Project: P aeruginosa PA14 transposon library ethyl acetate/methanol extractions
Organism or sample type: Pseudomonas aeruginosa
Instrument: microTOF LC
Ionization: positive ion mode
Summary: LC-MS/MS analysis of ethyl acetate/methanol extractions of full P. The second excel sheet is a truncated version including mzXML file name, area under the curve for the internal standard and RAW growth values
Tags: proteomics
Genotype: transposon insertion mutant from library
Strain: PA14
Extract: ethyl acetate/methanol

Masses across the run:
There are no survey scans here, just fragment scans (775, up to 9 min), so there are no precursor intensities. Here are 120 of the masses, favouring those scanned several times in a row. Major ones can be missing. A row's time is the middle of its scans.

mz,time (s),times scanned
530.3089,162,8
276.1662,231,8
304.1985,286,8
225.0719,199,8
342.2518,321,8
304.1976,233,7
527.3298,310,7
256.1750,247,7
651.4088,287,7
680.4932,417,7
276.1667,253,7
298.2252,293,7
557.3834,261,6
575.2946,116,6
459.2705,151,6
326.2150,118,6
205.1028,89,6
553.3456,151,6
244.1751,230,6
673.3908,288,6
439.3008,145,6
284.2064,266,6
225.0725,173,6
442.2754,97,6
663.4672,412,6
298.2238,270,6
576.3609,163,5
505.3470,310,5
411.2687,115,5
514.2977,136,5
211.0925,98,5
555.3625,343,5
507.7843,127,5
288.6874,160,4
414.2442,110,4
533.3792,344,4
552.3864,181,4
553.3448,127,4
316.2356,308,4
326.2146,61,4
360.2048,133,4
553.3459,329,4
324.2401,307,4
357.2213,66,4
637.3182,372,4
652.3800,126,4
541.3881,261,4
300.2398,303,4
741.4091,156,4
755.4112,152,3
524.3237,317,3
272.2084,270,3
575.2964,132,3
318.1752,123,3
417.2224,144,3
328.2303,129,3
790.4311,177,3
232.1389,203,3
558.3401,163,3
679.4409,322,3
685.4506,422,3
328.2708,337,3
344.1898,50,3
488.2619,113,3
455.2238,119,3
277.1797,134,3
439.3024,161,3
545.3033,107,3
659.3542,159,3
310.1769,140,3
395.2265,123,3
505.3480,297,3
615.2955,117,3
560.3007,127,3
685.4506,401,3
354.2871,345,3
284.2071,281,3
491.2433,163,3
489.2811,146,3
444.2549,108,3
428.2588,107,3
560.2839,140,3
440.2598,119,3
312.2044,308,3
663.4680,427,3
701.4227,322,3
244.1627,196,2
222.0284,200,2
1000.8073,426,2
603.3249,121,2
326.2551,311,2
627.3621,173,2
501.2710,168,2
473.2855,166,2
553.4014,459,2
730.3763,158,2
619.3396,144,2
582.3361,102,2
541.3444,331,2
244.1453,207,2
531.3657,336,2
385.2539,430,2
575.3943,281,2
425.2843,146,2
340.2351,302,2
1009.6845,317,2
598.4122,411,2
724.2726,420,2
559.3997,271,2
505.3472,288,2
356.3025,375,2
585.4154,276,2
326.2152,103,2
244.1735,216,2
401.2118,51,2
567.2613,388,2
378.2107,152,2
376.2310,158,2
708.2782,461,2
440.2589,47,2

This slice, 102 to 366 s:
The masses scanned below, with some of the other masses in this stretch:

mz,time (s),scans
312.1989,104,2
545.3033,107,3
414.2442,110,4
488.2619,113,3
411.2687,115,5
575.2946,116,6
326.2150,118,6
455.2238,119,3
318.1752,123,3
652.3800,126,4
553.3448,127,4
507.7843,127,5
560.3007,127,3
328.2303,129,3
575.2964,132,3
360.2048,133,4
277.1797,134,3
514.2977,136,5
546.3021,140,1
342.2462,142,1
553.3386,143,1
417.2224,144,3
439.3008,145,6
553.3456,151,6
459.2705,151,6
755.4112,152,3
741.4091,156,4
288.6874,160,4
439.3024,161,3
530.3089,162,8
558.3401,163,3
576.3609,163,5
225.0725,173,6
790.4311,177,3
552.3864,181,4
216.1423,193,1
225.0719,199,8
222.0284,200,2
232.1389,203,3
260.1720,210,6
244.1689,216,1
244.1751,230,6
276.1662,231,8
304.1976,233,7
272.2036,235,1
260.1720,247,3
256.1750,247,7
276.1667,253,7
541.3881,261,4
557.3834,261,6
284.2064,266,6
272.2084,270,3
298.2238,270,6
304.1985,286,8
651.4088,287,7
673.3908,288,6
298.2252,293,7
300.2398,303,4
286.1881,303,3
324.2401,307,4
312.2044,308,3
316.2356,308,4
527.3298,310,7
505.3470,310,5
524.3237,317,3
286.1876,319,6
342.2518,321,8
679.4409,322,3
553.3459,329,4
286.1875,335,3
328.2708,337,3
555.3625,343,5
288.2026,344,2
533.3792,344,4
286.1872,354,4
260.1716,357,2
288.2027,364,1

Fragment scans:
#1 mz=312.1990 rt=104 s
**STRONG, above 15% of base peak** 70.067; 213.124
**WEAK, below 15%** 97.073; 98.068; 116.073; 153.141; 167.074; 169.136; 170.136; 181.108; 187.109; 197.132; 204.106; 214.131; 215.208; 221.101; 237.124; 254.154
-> Tentative composition C20H26NO2+. A better scan would help confirm this. Some main peaks are unassigned, so the spectrum may be mixed.

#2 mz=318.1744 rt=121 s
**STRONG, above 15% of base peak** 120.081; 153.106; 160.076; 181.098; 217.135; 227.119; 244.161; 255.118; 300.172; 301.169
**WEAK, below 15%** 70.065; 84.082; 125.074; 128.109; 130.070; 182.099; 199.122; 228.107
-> Tentative composition C18H24NO4+. A better scan would help confirm this. Some main peaks are unassigned, so the spectrum may be mixed.

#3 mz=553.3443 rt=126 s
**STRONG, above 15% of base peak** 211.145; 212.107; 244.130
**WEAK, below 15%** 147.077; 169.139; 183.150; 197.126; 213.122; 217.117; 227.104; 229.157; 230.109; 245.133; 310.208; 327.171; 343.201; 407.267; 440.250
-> Ion C26H45N6O7+, likely [M+H]+ of C26H44N6O7; structure open. Estimated probability 0.92.
Ranked candidates for C26H44N6O7 [M+H]+:
  51% CC(C)CC(N)C(=O)N1CCCC1C(=O)NC(C(=O)N1CCCC1C(=O)NC(CCC(N)=O)C(=O)O)C(C)C
  4% CCC(C)C(N)C(=O)N1CCCC1C(=O)NC(C(=O)N1CCCC1C(=O)NC(CCC(N)=O)C(=O)O)C(C)C (in silico)
  45% something else
Annotated peaks:
  407.267 C21H35N4O4+
  244.130 C10H18N3O4+
  212.107 C14H14NO+
  211.145 C11H19N2O2+
  183.150 C10H19N2O+
  147.077 C5H11N2O3+

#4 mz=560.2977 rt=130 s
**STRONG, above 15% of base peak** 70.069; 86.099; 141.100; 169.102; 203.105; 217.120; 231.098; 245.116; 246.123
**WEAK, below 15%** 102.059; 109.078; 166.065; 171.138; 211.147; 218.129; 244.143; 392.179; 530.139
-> Ion C24H42N5O10+, likely [M+H]+ of C24H41N5O10; structure open. Estimated probability 0.83. Likely class: Polypeptides. A better scan would help confirm this.
Ranked candidates for C24H41N5O10 [M+H]+:
  10% CCC(C)C(NC(=O)C(CCC(=O)O)NC(=O)C(N)C(C)O)C(=O)N1CCCC1C(=O)NC(C(=O)O)C(C)O (in silico)
  6% CC(C)CC(NC(=O)C(CCC(=O)O)NC(=O)C(N)C(C)O)C(=O)N1CCCC1C(=O)NC(C(=O)O)C(C)O (in silico)
  84% something else
Annotated peaks:
  392.179 C14H26N5O8+
  246.123 C13H16N3O2+
  231.098 C9H15N2O5+
  218.129 C12H16N3O+
  211.147 C16H19+
  171.138 C10H19O2+
  169.102 C13H13+
  166.065 C12H8N+

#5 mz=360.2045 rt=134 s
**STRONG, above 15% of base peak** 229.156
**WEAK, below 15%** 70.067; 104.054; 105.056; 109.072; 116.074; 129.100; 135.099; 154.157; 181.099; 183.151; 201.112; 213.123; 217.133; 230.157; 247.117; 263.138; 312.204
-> Tentative composition C17H30NO7+. This spectrum alone may not be enough to confirm it. Some main peaks are unassigned, so the spectrum may be mixed.

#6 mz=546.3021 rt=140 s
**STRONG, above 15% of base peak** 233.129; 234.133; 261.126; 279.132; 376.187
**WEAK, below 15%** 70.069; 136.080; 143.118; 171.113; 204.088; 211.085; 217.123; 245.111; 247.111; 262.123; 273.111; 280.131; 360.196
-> [M+H]+ of C27H39N5O7; a weak lead is CC(N)C(=O)NC(C(=O)N1CCCC1C(=O)NC(Cc1ccc(O)cc1)C(=O)N1CCCC1C(=O)O)C(C)C or something close to it. Estimated probability 0.60. Likely class: Polypeptides.
Annotated peaks:
  262.123 C18H16NO+
  233.129 C13H17N2O2+
  217.123 C14H17O2+
  171.113 C8H15N2O2+
  143.118 C7H15N2O+

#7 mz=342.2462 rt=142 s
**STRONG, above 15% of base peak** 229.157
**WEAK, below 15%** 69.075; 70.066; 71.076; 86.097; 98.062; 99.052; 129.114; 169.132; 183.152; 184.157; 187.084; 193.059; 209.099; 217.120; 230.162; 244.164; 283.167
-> Tentative composition C22H32NO2+. A better scan would help confirm this. Estimated probability 0.70.
Annotated peaks:
  229.157 C16H21O+
  86.097 C5H12N+
  70.066 C4H8N+

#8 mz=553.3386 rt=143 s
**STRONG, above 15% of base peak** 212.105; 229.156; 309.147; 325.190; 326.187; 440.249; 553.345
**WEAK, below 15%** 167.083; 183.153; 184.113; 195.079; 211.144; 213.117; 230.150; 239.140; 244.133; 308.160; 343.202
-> Tentative composition C26H45N6O7+. A better scan would help confirm this. Estimated probability 0.55.
Ranked candidates for C26H44N6O7 [M+H]+:
  26% CC(C)CC(N)C(=O)N1CCCC1C(=O)NC(C(=O)N1CCCC1C(=O)NC(CCC(N)=O)C(=O)O)C(C)C
  3% CCC(C)C(N)C(=O)N1CCCC1C(=O)NC(C(=O)N1CCCC1C(=O)NC(CCC(N)=O)C(=O)O)C(C)C (in silico)
  71% something else
Annotated peaks:
  325.190 C15H25N4O4+
  309.147 C15H21N2O5+
  244.133 C15H18NO2+
  230.150 C10H20N3O3+
  213.117 C5H17N4O5+
  211.144 C11H19N2O2+
  195.079 C14H11O+
  184.113 C13H14N+
  167.083 C8H11N2O2+

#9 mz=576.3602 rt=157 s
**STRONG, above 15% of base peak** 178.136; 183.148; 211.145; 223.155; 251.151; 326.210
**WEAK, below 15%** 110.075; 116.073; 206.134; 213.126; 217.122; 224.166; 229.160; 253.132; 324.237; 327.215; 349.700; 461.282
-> Ion C28H46N7O6+, likely [M+H]+ of C28H45N7O6; structure open. Estimated probability 0.93. Likely class: Polypeptides.
Annotated peaks:
  461.282 C23H37N6O4+
  229.160 C16H21O+
  224.166 C13H22NO2+
  213.126 C15H17O+
  211.145 C11H19N2O2+

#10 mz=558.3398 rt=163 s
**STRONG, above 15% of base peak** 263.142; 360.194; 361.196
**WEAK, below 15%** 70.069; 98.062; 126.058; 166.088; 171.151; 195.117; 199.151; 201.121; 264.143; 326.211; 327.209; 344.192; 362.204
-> The ion is C28H44N7O5+. Another ion of the same compound would help confirm this. Estimated probability 0.91.
Annotated peaks:
  360.194 C19H26N3O4+
  166.088 C9H12NO2+

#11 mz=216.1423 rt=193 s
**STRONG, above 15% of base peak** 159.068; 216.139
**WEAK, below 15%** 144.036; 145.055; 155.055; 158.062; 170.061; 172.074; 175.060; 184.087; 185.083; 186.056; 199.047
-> Ion C14H18NO+, likely [M+H]+ of C14H17NO; structure open. Estimated probability 0.95. Likely class: Quinolines and derivatives.
Annotated peaks:
  216.139 precursor
  172.074 C11H10NO+ (C3H8 lost)

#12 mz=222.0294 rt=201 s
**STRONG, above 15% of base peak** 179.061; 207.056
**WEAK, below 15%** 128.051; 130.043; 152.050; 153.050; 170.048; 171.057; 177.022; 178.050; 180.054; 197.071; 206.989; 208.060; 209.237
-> Reads as calcium adduct ion (CaC9H12NOS+). Estimated probability 0.74.

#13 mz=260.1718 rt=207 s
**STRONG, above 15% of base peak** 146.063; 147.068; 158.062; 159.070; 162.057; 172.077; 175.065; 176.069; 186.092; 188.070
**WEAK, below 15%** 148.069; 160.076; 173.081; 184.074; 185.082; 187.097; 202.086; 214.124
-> Reads as calcium adduct ion (CaC15H26N+). Estimated probability 0.82.

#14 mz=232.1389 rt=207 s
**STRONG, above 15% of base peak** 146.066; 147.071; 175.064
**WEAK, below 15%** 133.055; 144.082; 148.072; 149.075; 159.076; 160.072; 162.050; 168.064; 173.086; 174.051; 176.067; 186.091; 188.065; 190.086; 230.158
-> Reads as calcium adduct ion (CaC13H22N+). A better scan would help confirm this. Estimated probability 0.60.

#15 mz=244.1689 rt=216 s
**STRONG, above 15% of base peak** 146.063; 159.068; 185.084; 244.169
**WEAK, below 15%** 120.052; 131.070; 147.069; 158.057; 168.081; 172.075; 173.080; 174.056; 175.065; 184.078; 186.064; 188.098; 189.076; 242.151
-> Tentative composition C16H22NO+. A better scan would help confirm this.

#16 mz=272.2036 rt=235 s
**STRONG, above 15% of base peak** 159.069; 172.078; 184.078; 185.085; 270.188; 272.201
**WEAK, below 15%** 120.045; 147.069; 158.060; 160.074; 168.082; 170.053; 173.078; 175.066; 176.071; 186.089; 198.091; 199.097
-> Tentative composition C18H26NO+. A better scan would help confirm this.

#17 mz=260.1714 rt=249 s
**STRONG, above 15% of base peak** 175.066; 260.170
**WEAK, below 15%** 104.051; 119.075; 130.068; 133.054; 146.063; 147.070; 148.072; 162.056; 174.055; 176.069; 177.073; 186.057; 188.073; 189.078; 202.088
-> Reads as calcium adduct ion (CaC15H26N+). A better scan would help confirm this. Estimated probability 0.62.

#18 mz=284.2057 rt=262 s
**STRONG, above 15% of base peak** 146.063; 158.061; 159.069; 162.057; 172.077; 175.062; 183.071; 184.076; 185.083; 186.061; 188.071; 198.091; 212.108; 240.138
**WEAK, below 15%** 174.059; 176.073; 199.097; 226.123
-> Reads as calcium adduct ion (CaC15H32O2+). A better scan would help confirm this. Estimated probability 0.61.

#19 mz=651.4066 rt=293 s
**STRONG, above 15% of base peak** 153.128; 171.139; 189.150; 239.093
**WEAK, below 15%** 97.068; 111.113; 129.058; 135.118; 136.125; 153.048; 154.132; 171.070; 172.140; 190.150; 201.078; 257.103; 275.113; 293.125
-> The ion is C32H59O13+. Estimated probability 1.00.
Annotated peaks:
  293.125 C12H21O8+
  275.113 C12H19O7+
  257.103 C12H17O6+
  239.093 C12H15O5+
  201.078 C9H13O5+
  189.150 C10H21O3+
  171.139 C10H19O2+
  153.128 C10H17O+
  135.118 C10H15+

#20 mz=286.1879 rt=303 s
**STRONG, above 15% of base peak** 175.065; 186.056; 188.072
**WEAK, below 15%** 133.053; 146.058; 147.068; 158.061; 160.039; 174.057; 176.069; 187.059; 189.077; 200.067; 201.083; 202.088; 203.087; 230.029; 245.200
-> Reads as calcium adduct ion (CaC15H29NNa+). Estimated probability 0.79.

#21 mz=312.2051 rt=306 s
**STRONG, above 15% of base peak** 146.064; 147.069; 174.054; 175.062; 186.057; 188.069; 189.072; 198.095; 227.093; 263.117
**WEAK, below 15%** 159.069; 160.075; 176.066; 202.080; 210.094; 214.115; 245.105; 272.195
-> Reads as calcium adduct ion (CaC13H33N2O2Na+). Estimated probability 0.59.

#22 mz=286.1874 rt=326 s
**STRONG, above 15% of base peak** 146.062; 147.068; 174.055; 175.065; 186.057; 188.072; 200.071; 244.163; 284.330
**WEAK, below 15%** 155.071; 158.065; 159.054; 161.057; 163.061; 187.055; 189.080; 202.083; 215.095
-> Reads as calcium adduct ion (CaC15H29NNa+). Estimated probability 0.79.

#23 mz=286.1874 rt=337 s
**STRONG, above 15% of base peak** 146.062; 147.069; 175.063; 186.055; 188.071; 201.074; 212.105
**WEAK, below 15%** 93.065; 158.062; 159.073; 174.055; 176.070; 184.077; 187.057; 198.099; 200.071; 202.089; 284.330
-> Reads as calcium adduct ion (CaC15H29NNa+). Estimated probability 0.79.

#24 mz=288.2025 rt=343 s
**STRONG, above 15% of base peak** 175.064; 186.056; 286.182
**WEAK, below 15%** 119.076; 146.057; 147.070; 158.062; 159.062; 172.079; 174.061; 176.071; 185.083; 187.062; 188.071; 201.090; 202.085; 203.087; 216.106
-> Reads as calcium adduct ion (CaC17H30N+). Estimated probability 0.56.

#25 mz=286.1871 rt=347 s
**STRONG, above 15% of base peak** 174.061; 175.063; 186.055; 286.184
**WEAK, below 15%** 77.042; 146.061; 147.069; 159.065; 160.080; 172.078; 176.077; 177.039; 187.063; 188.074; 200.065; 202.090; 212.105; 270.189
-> Reads as calcium adduct ion (CaC17H28N+). A better scan would help confirm this. Estimated probability 0.66.

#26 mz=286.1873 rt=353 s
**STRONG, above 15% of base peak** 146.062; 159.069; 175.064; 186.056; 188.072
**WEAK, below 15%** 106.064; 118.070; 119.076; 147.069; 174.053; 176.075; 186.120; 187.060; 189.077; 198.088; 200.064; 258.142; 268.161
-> Reads as calcium adduct ion (CaC15H29NNa+). Estimated probability 0.79.

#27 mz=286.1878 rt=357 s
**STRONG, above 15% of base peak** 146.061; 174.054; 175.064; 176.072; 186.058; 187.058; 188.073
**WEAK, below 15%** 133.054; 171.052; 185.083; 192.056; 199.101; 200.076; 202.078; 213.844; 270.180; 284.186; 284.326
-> Reads as calcium adduct ion (CaC17H28N+). A better scan would help confirm this. Estimated probability 0.51.

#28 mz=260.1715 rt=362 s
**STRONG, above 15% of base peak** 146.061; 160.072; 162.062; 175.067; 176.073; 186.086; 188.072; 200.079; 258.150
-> Reads as calcium adduct ion (CaC15H26N+). A better scan would help confirm this. Estimated probability 0.68.

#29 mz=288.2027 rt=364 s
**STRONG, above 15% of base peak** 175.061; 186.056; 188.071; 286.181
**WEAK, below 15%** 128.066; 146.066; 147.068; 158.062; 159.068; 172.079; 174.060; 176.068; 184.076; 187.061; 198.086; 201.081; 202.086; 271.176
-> Reads as calcium adduct ion (CaC17H30N+). Estimated probability 0.56.

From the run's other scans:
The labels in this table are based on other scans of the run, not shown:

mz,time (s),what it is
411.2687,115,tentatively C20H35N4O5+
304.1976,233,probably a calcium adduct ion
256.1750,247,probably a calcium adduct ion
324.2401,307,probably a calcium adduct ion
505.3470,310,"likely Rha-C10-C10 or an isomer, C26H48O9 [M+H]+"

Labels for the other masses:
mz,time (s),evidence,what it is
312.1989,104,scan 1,tentatively C20H26NO2+ (the spectrum may be mixed)
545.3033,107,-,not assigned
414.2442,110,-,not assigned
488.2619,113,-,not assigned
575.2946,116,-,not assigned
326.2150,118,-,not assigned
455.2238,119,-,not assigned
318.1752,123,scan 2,tentatively C18H24NO4+ (the spectrum may be mixed)
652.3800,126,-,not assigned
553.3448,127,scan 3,probably C26H44N6O7 [M+H]+
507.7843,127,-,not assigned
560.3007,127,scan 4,probably C24H41N5O10 [M+H]+
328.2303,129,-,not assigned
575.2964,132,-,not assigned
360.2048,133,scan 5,tentatively C17H30NO7+ (the spectrum may be mixed)
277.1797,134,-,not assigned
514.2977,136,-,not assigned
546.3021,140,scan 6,"tentatively CC(N)C(=O)NC(C(=O)N1CCCC1C(=O)NC(Cc1ccc(O)cc1)C(=O)N1CCCC1C(=O)O)C(C)C or an isomer, C27H39N5O7 [M+H]+"
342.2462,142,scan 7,tentatively C22H32NO2+
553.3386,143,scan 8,tentatively C26H45N6O7+
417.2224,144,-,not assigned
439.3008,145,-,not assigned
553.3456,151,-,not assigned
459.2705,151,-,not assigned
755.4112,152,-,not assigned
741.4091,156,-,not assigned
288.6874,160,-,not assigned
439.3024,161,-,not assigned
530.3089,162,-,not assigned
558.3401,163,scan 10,probably C28H44N7O5+
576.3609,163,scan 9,probably C28H45N7O6 [M+H]+
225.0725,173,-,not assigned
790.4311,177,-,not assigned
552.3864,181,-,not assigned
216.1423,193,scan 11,probably C14H17NO [M+H]+
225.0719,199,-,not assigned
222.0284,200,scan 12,probably a calcium adduct ion
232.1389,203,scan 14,probably a calcium adduct ion
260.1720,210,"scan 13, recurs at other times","probably a calcium adduct ion (perhaps background, or a peak's tail)"
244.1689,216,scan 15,tentatively C16H22NO+
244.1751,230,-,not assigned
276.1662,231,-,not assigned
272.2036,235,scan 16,tentatively C18H26NO+
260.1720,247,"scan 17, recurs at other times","probably a calcium adduct ion (perhaps background, or a peak's tail)"
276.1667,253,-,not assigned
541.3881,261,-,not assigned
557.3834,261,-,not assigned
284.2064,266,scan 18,probably a calcium adduct ion
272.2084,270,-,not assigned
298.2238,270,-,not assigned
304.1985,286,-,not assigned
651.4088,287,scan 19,C32H59O13+
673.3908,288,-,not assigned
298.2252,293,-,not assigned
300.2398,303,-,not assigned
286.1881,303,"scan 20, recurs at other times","probably a calcium adduct ion (perhaps background, or a peak's tail)"
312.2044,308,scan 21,probably a calcium adduct ion
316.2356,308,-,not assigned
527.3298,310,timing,probably [M+Na]+ of the molecule that gives 505.3470 (likely Rha-C10-C10 or an isomer)
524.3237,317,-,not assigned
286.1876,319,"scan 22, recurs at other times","probably a calcium adduct ion (perhaps background, or a peak's tail)"
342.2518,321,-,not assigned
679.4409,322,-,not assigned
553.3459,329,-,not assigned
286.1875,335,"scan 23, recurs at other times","probably a calcium adduct ion (perhaps background, or a peak's tail)"
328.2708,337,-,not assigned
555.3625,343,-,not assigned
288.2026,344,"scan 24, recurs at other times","probably a calcium adduct ion (perhaps background, or a peak's tail)"
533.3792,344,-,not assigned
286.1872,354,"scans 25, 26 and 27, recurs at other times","probably a calcium adduct ion (perhaps background, or a peak's tail)"
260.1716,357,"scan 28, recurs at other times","probably a calcium adduct ion (perhaps background, or a peak's tail)"
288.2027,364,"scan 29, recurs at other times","probably a calcium adduct ion (perhaps background, or a peak's tail)"

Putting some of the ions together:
- At 310 s, 2 masses probably come from one molecule, likely Rha-C10-C10 or an isomer (C26H48O9): 505.3470 [M+H]+ and 527.3298 [M+Na]+.